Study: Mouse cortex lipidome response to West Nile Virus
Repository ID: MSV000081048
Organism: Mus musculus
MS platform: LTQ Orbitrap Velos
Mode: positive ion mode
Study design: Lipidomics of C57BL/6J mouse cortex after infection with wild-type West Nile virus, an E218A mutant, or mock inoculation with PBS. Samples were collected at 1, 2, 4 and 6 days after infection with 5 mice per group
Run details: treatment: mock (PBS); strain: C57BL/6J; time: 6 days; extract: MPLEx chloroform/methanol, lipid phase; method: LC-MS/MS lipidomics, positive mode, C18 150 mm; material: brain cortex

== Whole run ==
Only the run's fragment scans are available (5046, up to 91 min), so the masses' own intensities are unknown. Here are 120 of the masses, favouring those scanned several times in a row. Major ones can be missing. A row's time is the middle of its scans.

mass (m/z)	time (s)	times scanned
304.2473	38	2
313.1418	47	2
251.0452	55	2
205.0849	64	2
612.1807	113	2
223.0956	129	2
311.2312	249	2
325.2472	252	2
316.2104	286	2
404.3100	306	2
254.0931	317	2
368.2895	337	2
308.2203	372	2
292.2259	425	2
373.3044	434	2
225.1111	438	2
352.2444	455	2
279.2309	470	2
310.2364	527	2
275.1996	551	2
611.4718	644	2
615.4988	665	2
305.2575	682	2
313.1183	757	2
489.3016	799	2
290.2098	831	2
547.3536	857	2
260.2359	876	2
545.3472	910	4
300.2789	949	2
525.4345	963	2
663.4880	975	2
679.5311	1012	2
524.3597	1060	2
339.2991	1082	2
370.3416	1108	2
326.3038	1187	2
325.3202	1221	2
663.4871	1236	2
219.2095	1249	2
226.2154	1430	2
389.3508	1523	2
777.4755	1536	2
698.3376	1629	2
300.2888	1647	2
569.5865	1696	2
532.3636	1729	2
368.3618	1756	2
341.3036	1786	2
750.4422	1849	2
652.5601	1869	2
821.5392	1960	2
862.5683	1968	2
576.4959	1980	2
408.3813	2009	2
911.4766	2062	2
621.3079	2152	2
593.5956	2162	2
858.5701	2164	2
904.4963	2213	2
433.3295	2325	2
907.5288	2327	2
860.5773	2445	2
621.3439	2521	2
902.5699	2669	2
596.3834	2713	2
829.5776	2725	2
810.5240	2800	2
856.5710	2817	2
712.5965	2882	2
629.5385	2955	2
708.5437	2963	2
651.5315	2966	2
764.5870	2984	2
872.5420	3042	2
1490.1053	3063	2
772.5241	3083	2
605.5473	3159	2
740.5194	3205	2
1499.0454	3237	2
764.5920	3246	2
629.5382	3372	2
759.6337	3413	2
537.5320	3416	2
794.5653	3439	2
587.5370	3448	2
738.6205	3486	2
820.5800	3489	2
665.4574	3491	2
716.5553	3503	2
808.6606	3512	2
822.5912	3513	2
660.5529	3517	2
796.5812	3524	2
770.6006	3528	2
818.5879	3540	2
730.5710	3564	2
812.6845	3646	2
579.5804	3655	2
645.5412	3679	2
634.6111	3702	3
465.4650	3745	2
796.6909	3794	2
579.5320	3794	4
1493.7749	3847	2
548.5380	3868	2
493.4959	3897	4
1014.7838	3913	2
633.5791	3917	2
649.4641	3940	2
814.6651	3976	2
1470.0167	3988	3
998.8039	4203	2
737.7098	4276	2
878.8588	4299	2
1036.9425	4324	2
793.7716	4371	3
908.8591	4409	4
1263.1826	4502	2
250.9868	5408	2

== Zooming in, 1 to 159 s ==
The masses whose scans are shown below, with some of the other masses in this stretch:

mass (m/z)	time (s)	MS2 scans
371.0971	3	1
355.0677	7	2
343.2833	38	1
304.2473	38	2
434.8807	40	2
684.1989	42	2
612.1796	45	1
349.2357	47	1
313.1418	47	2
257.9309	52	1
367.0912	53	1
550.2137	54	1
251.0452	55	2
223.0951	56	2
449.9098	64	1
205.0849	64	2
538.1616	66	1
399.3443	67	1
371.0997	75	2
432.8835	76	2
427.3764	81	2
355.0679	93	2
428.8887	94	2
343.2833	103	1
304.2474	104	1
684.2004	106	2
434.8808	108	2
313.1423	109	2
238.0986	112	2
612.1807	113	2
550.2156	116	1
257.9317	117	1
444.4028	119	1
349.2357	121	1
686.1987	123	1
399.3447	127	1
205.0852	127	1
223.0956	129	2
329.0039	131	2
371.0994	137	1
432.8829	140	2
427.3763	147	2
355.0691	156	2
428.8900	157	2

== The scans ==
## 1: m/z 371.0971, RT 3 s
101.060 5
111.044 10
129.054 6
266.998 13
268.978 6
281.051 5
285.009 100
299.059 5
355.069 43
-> Low-mass fragments fit 129.054 C6H9O3+, 111.044 C6H7O2+. Formula: undetermined. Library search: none.

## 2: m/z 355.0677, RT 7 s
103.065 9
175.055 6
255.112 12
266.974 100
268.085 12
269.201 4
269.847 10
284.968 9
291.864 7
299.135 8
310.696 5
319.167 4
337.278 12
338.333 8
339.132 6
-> Likely siloxane background ion. A better scan would help confirm this. (p = 0.93)

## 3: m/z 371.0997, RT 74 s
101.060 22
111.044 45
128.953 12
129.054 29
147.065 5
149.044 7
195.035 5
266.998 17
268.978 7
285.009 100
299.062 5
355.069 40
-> Likely siloxane background ion. A better scan would help confirm this. (p = 0.93)

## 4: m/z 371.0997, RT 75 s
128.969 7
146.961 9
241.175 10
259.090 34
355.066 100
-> Likely siloxane background ion. A better scan would help confirm this. (p = 0.93)

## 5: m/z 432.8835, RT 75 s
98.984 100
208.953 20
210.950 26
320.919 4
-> Likely inorganic or metal-containing ion. (p = 0.80)

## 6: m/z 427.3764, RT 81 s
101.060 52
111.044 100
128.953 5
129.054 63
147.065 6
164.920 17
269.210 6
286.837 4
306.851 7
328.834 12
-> C26H51O4+; most likely C26H50O4 as [M+H]+. No structure assigned. (p = 0.98). Likely class: Fatty Acyls.
Peak assignments: 269.210 = C16H29O3+ (C10H22O lost); 147.065 = C6H11O4+; 129.054 = C6H9O3+; 111.044 = C6H7O2+; 101.060 = C5H9O2+
Chance of each structure for C26H50O4 [M+H]+: bis(8-methylnonyl) hexanedioate, CC(C)CCCCCCCOC(=O)CCCCC(=O)OCCCCCCCC(C)C, p=21%; didecyl hexanedioate, CCCCCCCCCCOC(=O)CCCCC(=O)OCCCCCCCCCC, p=8%; bis(5-methyl-2-propan-2-ylhexyl) hexanedioate, CC(C)CCC(COC(=O)CCCCC(=O)OCC(CCC(C)C)C(C)C)C(C)C, p=3%; something else, p=68%

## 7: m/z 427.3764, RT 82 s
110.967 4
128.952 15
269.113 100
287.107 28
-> Ion formula probably C26H51O4+. Some main peaks are unassigned, so the spectrum may be mixed.

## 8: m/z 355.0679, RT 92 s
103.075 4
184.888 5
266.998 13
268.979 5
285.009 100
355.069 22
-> Likely siloxane background ion. (p = 0.95)

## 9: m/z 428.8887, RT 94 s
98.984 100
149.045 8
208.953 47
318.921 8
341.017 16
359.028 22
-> [M+H]+ of C9H15Cl6O4P; probably Tris(1,3-dichloro-2-propyl) phosphate, O=P(OC(CCl)CCl)(OC(CCl)CCl)OC(CCl)CCl or a near isomer. (p = 0.77). Likely class: Organic phosphoric acids and derivatives.
Peak assignments: 208.953 = C3H8Cl2O4P+
Chance of each structure for C9H15Cl6O4P [M+H]+: Tris(1,3-dichloro-2-propyl) phosphate, O=P(OC(CCl)CCl)(OC(CCl)CCl)OC(CCl)CCl, p=40%; something else, p=60%

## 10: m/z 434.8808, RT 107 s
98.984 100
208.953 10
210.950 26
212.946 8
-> Likely inorganic or metal-containing ion. (p = 0.80)

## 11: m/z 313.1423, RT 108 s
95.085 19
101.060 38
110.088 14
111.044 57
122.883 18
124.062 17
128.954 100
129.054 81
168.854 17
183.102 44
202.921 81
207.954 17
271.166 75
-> Ion formula probably C19H21O4+. A better scan would help confirm this.

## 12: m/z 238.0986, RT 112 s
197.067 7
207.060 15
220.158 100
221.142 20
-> Composition C13H17ClNO+; not identified further. A better scan would help confirm this. Some main peaks are unassigned, so the spectrum may be mixed.

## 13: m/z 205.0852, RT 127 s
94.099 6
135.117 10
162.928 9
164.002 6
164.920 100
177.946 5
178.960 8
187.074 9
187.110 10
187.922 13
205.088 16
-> Likely inorganic or metal-containing ion. (p = 0.80)

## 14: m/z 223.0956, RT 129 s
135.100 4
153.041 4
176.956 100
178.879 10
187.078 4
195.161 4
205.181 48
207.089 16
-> Ion formula probably C12H15O4+. This ion alone may not settle the call. Some main peaks are unassigned, so the spectrum may be mixed.

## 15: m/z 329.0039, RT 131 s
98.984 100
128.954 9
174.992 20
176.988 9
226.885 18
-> Likely inorganic or metal-containing ion. (p = 0.80)

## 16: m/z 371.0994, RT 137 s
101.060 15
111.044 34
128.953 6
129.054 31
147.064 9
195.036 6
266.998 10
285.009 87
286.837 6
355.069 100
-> Likely siloxane background ion. A better scan would help confirm this. (p = 0.93)

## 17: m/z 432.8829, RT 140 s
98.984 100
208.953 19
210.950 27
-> Likely inorganic or metal-containing ion. (p = 0.80)

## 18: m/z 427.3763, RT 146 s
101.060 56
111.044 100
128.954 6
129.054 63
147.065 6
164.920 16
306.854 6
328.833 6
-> C26H51O4+; most likely C26H50O4 as [M+H]+. No structure assigned. (p = 0.98). Likely class: Fatty Acyls.
Peak assignments: 147.065 = C6H11O4+; 129.054 = C6H9O3+; 111.044 = C6H7O2+; 101.060 = C5H9O2+
Chance of each structure for C26H50O4 [M+H]+: bis(8-methylnonyl) hexanedioate, CC(C)CCCCCCCOC(=O)CCCCC(=O)OCCCCCCCC(C)C, p=21%; didecyl hexanedioate, CCCCCCCCCCOC(=O)CCCCC(=O)OCCCCCCCCCC, p=8%; bis(5-methyl-2-propan-2-ylhexyl) hexanedioate, CC(C)CCC(COC(=O)CCCCC(=O)OCC(CCC(C)C)C(C)C)C(C)C, p=3%; something else, p=68%

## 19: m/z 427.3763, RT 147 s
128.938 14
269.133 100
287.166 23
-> Composition C26H51O4+; not identified further. A better scan would help confirm this. Some main peaks are unassigned, so the spectrum may be mixed.

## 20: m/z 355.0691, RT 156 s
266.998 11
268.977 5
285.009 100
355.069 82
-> Likely siloxane background ion. (p = 0.95)

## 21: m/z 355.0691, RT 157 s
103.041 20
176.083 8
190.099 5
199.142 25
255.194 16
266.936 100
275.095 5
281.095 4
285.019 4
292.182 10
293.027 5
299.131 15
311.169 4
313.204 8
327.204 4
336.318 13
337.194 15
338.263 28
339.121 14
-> Likely siloxane background ion. A better scan would help confirm this. (p = 0.93)

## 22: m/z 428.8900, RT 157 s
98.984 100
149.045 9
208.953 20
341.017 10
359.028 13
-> Composition C9H16Cl6O4P+; not identified further.

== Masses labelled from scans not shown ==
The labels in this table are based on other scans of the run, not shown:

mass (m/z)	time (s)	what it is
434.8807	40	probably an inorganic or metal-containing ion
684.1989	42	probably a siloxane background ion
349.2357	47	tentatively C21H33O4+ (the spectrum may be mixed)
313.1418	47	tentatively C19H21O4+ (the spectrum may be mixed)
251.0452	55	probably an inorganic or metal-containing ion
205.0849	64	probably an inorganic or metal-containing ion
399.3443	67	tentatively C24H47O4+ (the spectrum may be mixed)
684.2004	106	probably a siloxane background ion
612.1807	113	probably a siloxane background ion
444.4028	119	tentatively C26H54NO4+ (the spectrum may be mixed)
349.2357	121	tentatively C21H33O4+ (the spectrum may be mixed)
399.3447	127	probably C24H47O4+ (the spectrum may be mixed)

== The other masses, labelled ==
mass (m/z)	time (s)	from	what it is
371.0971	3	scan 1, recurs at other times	unassigned (perhaps background, or a peak's tail)
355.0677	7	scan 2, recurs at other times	probably a siloxane background ion (perhaps background, or a peak's tail)
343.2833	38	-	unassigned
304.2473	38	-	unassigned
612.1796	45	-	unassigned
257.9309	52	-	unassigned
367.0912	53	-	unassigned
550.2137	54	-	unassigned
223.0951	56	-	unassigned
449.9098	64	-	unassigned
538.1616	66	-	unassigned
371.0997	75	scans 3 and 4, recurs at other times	probably a siloxane background ion (perhaps background, or a peak's tail)
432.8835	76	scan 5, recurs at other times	probably an inorganic or metal-containing ion (perhaps background, or a peak's tail)
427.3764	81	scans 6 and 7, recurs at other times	probably C26H50O4 [M+H]+ (perhaps background, or a peak's tail)
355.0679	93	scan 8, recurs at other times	probably a siloxane background ion (perhaps background, or a peak's tail)
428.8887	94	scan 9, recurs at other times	likely Tris(1,3-dichloro-2-propyl) phosphate or an isomer, C9H15Cl6O4P [M+H]+, usually a lab contaminant (perhaps background, or a peak's tail)
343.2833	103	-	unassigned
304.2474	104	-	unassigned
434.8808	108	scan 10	probably an inorganic or metal-containing ion
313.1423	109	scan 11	tentatively C19H21O4+
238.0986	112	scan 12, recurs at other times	probably C13H17ClNO+ (the spectrum may be mixed) (perhaps background, or a peak's tail)
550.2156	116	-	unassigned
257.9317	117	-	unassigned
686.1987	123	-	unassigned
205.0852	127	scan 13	probably an inorganic or metal-containing ion
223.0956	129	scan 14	tentatively C12H15O4+ (the spectrum may be mixed)
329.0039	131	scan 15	probably an inorganic or metal-containing ion
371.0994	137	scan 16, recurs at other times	probably a siloxane background ion (perhaps background, or a peak's tail)
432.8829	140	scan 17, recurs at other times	probably an inorganic or metal-containing ion (perhaps background, or a peak's tail)
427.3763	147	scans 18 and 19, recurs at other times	probably C26H50O4 [M+H]+ (perhaps background, or a peak's tail)
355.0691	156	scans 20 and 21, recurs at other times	probably a siloxane background ion (perhaps background, or a peak's tail)
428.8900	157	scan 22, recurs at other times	probably C9H16Cl6O4P+ (perhaps background, or a peak's tail)